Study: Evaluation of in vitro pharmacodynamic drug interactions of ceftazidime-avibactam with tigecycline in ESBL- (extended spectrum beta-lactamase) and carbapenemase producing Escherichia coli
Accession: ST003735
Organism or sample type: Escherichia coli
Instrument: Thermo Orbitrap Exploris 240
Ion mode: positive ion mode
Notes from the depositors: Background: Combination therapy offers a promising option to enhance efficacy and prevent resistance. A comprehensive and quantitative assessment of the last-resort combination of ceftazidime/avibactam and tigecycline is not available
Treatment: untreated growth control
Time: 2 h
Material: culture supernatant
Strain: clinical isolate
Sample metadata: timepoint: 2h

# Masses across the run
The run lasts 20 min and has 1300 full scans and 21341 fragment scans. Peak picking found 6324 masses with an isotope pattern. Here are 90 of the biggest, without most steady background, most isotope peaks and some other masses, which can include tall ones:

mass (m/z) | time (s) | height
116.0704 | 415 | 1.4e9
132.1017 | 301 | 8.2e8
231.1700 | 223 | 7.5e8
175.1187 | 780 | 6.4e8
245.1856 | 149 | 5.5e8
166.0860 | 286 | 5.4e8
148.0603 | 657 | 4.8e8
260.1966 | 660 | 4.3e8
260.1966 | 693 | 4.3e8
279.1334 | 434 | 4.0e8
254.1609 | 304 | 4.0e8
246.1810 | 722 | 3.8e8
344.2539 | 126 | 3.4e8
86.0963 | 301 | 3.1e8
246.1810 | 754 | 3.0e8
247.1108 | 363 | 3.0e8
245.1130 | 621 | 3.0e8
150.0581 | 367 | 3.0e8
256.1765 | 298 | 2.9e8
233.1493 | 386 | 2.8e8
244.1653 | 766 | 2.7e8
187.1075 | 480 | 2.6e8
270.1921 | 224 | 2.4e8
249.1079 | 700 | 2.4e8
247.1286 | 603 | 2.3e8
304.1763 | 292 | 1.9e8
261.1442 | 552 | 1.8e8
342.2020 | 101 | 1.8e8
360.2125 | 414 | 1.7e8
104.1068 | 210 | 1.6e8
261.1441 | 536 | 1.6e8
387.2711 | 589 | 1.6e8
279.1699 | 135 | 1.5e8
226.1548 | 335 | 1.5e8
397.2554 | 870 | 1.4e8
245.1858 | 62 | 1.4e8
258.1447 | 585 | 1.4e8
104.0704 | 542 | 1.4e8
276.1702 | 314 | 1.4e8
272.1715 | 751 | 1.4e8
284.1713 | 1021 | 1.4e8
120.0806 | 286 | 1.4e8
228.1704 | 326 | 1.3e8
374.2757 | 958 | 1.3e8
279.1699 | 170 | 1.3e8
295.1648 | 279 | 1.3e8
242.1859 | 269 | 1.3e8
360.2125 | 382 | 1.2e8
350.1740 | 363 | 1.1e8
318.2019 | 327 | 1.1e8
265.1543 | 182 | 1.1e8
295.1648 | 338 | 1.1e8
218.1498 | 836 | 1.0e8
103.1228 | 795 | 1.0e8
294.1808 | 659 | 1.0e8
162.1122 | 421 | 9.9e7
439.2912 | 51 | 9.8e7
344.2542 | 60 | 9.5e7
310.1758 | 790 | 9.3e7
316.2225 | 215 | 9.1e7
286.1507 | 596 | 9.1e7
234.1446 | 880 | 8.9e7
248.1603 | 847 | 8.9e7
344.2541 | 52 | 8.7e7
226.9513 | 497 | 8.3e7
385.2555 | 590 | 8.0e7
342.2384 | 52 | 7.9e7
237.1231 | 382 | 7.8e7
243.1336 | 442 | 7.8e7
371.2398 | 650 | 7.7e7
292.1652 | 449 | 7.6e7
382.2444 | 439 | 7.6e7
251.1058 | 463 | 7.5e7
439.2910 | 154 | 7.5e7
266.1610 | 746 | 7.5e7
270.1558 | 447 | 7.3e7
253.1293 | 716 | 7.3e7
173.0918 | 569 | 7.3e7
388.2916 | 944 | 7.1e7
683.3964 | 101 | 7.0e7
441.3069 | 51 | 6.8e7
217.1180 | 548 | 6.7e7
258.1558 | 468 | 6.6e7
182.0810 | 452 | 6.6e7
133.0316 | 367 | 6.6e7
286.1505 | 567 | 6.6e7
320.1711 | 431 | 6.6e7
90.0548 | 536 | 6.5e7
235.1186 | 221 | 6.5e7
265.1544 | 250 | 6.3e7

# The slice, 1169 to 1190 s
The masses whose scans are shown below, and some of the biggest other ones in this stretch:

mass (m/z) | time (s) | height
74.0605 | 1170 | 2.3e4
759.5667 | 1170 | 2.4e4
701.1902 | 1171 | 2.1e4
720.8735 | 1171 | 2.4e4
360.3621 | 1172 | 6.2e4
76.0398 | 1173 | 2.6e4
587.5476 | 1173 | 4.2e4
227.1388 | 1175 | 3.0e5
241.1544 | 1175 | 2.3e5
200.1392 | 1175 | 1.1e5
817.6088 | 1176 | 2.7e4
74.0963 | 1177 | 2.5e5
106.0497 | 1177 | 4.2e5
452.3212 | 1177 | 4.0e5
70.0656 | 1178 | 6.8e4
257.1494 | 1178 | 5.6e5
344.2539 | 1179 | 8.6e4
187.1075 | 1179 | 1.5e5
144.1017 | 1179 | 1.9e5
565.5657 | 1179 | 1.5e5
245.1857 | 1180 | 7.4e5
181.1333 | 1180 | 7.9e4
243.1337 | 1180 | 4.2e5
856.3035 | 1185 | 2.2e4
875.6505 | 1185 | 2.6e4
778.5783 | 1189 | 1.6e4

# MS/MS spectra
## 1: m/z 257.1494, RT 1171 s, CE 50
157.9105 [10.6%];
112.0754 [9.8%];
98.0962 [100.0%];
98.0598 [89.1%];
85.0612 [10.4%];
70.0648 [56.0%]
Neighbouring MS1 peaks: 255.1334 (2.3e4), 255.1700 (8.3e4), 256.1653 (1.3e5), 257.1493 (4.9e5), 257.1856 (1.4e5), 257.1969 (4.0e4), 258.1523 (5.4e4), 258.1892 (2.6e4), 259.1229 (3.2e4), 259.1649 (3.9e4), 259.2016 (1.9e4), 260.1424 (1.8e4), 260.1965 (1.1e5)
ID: Ion C12H21N2O4+, likely [M+H]+ of C12H20N2O4; structure open. Class: Carboxylic acids and derivatives.
Fragment ions:
  70.0648: C4H8N+ (loss of C8H13NO4)
  98.0598: C5H8NO+ (loss of C7H13NO3)
  98.0962: C6H12N+ (loss of C6H9NO4)
  112.0754: C6H10NO+ (loss of C6H11NO3)
Chance of each structure for C12H20N2O4 [M+H]+:
  CCC(C)C(NC(=O)CN1CCCC1=O)C(=O)O: 0.10
  CC(C)CC(NC(=O)C1CCCN1C=O)C(=O)O (in silico): 0.06
  CCC(C)C(NC(=O)C1CCCN1C=O)C(=O)O (in silico): 0.05
  CC(C)CC(NC(=O)CN1CCCC1=O)C(=O)O: 0.03
  not listed: 0.76

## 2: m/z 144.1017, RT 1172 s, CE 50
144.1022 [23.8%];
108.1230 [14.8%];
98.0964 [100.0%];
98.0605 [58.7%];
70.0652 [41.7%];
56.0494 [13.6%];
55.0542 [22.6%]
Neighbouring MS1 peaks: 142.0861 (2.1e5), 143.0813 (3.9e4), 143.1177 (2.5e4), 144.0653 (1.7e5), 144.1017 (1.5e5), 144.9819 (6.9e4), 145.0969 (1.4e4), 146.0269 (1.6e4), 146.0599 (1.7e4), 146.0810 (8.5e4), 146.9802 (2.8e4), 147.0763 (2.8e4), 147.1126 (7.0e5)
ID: Composition C7H14NO2+; not identified further.
Fragment ions:
  55.0542: C4H7+ (loss of C3H7NO2)
  56.0494: C3H6N+ (loss of C4H8O2)
  70.0652: C4H8N+ (loss of C3H6O2)
  98.0605: C5H8NO+ (loss of C2H6O)
  98.0964: C6H12N+ (loss of CH2O2)
  144.1022: C7H14NO2+ precursor

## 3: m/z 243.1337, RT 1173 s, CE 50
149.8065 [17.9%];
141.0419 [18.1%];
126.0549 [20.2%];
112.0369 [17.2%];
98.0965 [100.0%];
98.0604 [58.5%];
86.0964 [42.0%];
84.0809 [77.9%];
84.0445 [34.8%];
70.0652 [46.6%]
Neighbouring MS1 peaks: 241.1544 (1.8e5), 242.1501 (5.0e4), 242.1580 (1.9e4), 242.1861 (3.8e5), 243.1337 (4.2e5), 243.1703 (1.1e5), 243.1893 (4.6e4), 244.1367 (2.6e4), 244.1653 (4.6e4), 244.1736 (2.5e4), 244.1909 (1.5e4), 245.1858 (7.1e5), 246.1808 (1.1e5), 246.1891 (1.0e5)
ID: Composition C11H19N2O4+; not identified further.
Fragment ions:
  70.0652: C4H8N+ (loss of C7H11NO4)
  84.0445: C4H6NO+ (loss of C7H13NO3)
  84.0809: C5H10N+ (loss of C6H9NO4)
  86.0964: C5H12N+ (loss of C6H7NO4)
  98.0604: C5H8NO+ (loss of C6H11NO3)
  98.0965: C6H12N+ (loss of C5H7NO4)
  126.0549: C6H8NO2+ (loss of C5H11NO2)
  141.0419: C6H7NO3+•

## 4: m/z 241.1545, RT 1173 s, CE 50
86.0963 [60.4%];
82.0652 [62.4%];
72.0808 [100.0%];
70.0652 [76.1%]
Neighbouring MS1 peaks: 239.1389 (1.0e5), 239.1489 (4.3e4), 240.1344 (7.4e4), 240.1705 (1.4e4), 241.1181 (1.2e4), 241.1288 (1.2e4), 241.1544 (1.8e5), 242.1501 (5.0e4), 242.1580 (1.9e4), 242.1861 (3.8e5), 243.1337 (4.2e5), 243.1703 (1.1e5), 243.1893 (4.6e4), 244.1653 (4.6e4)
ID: Composition C12H21N2O3+; not identified further.
Fragment ions:
  70.0652: C4H8N+ (loss of C8H13NO3)
  72.0808: C4H10N+ (loss of C8H11NO3)
  82.0652: C5H8N+ (loss of C7H13NO3)
  86.0963: C5H12N+ (loss of C7H9NO3)

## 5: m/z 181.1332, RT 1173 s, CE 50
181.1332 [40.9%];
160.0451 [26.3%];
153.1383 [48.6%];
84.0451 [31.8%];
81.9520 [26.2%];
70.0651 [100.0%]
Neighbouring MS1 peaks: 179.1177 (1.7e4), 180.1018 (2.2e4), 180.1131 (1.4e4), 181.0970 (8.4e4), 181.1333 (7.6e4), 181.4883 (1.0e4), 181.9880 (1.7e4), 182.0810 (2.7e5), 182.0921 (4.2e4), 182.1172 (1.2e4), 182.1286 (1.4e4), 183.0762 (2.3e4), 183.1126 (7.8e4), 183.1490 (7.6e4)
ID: Composition C10H17N2O+; not identified further.
Fragment ions:
  70.0651: C4H8N+ (loss of C6H9NO)
  84.0451: C4H6NO+ (loss of C6H11N)
  153.1383: C9H17N2+ (loss of CO)
  181.1332: C10H17N2O+ precursor

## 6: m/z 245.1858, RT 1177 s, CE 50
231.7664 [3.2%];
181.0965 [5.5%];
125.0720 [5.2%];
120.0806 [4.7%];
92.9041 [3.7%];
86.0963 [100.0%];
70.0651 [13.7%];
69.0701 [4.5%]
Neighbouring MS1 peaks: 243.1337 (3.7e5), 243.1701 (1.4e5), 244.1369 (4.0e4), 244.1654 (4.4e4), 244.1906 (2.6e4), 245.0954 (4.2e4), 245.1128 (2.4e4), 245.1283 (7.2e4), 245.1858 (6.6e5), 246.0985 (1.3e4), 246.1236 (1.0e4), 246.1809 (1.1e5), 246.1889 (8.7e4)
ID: [M+H]+ of C12H24N2O3; a weak lead is H-Leu-Ile-OH, CCC(C)C(NC(=O)C(N)CC(C)C)C(=O)O or something close to it. Class: Carboxylic acids and derivatives.
Fragment ions:
  69.0701: C5H9+ (loss of C7H16N2O3)
  70.0651: C4H8N+ (loss of C8H17NO3)
  86.0963: C5H12N+ (loss of C7H13NO3)
  120.0806: C8H10N+

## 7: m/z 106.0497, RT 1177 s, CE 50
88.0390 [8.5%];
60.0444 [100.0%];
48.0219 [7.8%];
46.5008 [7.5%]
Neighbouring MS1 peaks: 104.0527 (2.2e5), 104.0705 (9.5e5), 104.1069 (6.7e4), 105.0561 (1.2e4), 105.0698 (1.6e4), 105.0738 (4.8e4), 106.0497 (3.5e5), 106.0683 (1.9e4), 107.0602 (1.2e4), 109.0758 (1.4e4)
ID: Ion C3H8NO3+, likely [M+H]+ of C3H7NO3; structure open. Class: Carboxylic acids and derivatives.
Fragment ions:
  60.0444: C2H6NO+ (loss of CH2O2)
  88.0390: C3H6NO2+ (loss of H2O)
Chance of each structure for C3H7NO3 [M+H]+:
  SERINE, NC(CO)C(=O)O: 0.42
  N,2-dihydroxy-N-methylacetamide, CN(O)C(=O)CO (in silico): 0.03
  not listed: 0.55

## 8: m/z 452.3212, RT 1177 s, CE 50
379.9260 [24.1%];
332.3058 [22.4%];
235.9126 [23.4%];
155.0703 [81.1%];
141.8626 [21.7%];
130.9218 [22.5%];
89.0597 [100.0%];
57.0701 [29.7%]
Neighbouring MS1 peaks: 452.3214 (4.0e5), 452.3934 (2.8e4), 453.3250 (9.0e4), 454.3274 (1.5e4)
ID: [M+NH4]+ of C22H42O8; a weak lead is Bis[2-(2-butoxyethoxy)ethyl] hexandioate, CCCCOCCOCCOC(=O)CCCCC(=O)OCCOCCOCCCC or something close to it.
Fragment ions:
  57.0701: C4H9+
  89.0597: C4H9O2+
  155.0703: C8H11O3+
Chance of each structure for C22H42O8 [M+NH4]+:
  Bis[2-(2-butoxyethoxy)ethyl] hexandioate, CCCCOCCOCCOC(=O)CCCCC(=O)OCCOCCOCCCC: 0.28
  CCCCCCCCCCCC(=O)OCC(O)C1OCC(OCCO)C1OCCO: 0.04
  not listed: 0.68

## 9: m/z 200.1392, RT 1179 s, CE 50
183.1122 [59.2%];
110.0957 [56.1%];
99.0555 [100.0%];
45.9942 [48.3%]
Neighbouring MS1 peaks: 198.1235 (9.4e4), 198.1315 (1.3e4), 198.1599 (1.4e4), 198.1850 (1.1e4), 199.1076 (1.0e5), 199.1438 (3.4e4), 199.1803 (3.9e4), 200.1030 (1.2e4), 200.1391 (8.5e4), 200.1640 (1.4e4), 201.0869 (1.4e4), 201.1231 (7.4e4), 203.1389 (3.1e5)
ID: Ion C9H18N3O2+, likely [M+H]+ of C9H17N3O2; structure open.
Fragment ions:
  99.0555: C4H7N2O+ (loss of C5H11NO)
  110.0957: C7H12N+ (loss of C2H6N2O2)
  183.1122: C9H15N2O2+ (loss of NH3)

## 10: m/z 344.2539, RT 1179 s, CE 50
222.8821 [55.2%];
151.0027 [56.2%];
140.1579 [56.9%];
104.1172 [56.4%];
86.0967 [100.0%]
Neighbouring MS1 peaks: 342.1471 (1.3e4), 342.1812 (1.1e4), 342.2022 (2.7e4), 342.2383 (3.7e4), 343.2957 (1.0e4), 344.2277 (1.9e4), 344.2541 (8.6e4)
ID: Tentative composition C17H34N3O4+. This scan alone may not settle the call.
Fragment ions:
  86.0967: C5H12N+
  104.1172: C4H14N3+
Chance of each structure for C17H33N3O4 [M+H]+:
  Ile-Ile-Val, CCC(C)C(N)C(=O)NC(C(=O)NC(C(=O)O)C(C)C)C(C)CC: 0.07
  Ile-Leu-Val, CCC(C)C(N)C(=O)NC(CC(C)C)C(=O)NC(C(=O)O)C(C)C: 0.03
  Leu-Ile-Val, CCC(C)C(NC(=O)C(N)CC(C)C)C(=O)NC(C(=O)O)C(C)C: 0.03
  not listed: 0.87

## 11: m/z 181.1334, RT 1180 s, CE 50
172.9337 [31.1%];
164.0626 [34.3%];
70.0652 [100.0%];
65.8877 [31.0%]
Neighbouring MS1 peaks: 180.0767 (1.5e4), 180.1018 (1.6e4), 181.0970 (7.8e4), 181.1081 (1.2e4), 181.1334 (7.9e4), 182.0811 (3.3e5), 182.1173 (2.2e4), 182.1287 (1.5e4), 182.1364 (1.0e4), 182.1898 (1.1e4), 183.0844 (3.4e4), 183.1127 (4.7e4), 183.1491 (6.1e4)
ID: Ion C10H17N2O+, likely [M+H]+ of C10H16N2O; structure open. The spectrum may be mixed.
Fragment ions:
  70.0652: C4H8N+ (loss of C6H9NO)

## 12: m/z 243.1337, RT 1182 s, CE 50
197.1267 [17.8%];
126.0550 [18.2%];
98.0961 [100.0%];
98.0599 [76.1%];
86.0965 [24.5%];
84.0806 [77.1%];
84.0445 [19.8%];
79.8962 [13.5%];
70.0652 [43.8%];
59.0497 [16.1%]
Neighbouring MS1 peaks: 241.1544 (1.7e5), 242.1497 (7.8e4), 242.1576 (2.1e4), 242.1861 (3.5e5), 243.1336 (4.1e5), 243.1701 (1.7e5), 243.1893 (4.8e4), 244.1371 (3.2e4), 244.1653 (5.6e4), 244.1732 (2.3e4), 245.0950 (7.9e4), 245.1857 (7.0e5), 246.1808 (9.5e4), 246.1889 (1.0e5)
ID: Composition C11H19N2O4+; not identified further.
Fragment ions:
  59.0497: C3H7O+ (loss of C8H12N2O3)
  70.0652: C4H8N+ (loss of C7H11NO4)
  84.0445: C4H6NO+ (loss of C7H13NO3)
  84.0806: C5H10N+ (loss of C6H9NO4)
  86.0965: C5H12N+ (loss of C6H7NO4)
  98.0599: C5H8NO+ (loss of C6H11NO3)
  98.0961: C6H12N+ (loss of C5H7NO4)
  126.0550: C6H8NO2+ (loss of C5H11NO2)

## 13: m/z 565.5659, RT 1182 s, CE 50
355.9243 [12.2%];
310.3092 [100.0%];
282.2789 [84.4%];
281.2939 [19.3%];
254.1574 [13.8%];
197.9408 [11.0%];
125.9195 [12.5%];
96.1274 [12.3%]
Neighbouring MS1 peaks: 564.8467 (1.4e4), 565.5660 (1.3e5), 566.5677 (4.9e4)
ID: Ion C36H73N2O2+, likely [M+H]+ of C36H72N2O2; structure open.
Fragment ions:
  282.2789: C18H36NO+
  310.3092: C20H40NO+
Chance of each structure for C36H72N2O2 [M+H]+:
  N-[2-(hexadecanoylamino)ethyl]octadecanamide, CCCCCCCCCCCCCCCCCC(=O)NCCNC(=O)CCCCCCCCCCCCCCC: 0.52
  not listed: 0.48

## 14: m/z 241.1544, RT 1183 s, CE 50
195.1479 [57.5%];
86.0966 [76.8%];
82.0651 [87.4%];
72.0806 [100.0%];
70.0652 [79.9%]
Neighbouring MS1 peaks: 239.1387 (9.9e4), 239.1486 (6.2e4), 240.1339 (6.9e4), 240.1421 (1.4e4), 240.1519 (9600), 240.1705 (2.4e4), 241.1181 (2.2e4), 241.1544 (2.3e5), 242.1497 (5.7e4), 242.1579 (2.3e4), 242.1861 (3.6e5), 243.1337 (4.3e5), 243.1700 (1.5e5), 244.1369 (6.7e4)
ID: Composition C12H21N2O3+; not identified further.
Fragment ions:
  70.0652: C4H8N+ (loss of C8H13NO3)
  72.0806: C4H10N+ (loss of C8H11NO3)
  82.0651: C5H8N+ (loss of C7H13NO3)
  86.0966: C5H12N+ (loss of C7H9NO3)

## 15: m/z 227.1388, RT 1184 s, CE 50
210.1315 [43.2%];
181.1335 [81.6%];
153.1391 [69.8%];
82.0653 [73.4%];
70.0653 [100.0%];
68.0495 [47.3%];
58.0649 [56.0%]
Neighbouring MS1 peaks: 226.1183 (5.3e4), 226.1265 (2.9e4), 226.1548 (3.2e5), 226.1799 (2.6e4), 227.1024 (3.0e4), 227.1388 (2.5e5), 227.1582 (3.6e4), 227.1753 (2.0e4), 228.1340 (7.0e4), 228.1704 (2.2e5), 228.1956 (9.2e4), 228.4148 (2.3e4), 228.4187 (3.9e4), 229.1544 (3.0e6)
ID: Ion C11H19N2O3+, likely [M+H]+ of C11H18N2O3; structure open. Class: Carboxylic acids and derivatives.
Fragment ions:
  58.0649: C3H8N+ (loss of C8H11NO3)
  68.0495: C4H6N+ (loss of C7H13NO3)
  70.0653: C4H8N+ (loss of C7H11NO3)
  82.0653: C5H8N+ (loss of C6H11NO3)
  153.1391: C9H17N2+ (loss of C2H2O3)
  181.1335: C10H17N2O+ (loss of CH2O2)

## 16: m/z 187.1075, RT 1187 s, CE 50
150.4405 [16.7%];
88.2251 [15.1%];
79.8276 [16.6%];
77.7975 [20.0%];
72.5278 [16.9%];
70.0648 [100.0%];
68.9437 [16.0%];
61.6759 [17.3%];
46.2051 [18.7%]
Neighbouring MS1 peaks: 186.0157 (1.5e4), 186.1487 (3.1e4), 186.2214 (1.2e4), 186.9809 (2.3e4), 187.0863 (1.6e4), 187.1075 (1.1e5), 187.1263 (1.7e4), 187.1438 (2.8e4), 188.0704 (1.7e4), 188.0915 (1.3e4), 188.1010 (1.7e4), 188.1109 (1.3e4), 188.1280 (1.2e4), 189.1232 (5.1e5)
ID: Composition C8H15N2O3+; not identified further. This scan alone may not settle the call. Much of the strong signal is not assigned to this ion.

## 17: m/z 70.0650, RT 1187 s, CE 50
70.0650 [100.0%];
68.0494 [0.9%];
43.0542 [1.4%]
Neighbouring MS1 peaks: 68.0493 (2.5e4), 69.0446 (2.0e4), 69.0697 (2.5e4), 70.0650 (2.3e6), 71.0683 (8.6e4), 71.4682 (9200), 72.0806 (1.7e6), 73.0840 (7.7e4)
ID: Composition C4H8N+; not identified further.
Fragment ions:
  43.0542: C3H7+ (loss of HCN)
  70.0650: C4H8N+ precursor

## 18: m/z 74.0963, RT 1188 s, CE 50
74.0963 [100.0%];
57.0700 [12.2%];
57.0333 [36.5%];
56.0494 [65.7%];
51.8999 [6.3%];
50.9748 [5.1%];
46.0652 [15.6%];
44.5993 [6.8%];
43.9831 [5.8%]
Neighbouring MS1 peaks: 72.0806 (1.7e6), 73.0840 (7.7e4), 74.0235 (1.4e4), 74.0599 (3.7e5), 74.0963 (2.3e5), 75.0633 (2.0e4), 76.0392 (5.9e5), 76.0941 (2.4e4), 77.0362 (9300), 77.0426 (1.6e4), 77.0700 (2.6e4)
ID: Ion C4H12N+, likely [M+H]+ of C4H11N; structure open. The spectrum may be mixed.

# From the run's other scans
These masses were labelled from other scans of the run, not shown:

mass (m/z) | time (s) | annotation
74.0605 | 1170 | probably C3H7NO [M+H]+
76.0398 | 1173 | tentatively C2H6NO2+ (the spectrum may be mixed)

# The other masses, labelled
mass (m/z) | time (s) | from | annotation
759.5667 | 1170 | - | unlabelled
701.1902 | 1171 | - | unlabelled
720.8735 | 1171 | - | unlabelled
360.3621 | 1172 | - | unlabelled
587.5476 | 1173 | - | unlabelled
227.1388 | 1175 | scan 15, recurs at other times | probably C11H18N2O3 [M+H]+ (perhaps background, or a peak's tail)
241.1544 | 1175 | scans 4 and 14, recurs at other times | C12H21N2O3+ (perhaps background, or a peak's tail)
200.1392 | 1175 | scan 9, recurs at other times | probably C9H17N3O2 [M+H]+ (perhaps background, or a peak's tail)
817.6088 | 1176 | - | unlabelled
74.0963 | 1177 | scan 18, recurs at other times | probably C4H11N [M+H]+ (the spectrum may be mixed) (perhaps background, or a peak's tail)
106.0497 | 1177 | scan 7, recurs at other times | probably C3H7NO3 [M+H]+ (perhaps background, or a peak's tail)
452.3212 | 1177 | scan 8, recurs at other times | tentatively Bis[2-(2-butoxyethoxy)ethyl] hexandioate or an isomer, C22H42O8 [M+NH4]+, usually a lab contaminant (perhaps background, or a peak's tail)
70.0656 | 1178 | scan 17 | C4H8N+
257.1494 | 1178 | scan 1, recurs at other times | probably C12H20N2O4 [M+H]+ (perhaps background, or a peak's tail)
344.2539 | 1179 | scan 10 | tentatively C17H34N3O4+
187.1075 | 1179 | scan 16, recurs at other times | probably C8H15N2O3+ (the spectrum may be mixed) (perhaps background, or a peak's tail)
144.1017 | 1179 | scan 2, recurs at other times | C7H14NO2+ (perhaps background, or a peak's tail)
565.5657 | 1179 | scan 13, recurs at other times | probably C36H72N2O2 [M+H]+ (perhaps background, or a peak's tail)
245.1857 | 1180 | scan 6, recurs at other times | tentatively H-Leu-Ile-OH or an isomer, C12H24N2O3 [M+H]+ (perhaps background, or a peak's tail)
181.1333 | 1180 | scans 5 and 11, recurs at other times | probably C10H16N2O [M+H]+ (the spectrum may be mixed) (perhaps background, or a peak's tail)
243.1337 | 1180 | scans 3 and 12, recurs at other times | C11H19N2O4+ (perhaps background, or a peak's tail)
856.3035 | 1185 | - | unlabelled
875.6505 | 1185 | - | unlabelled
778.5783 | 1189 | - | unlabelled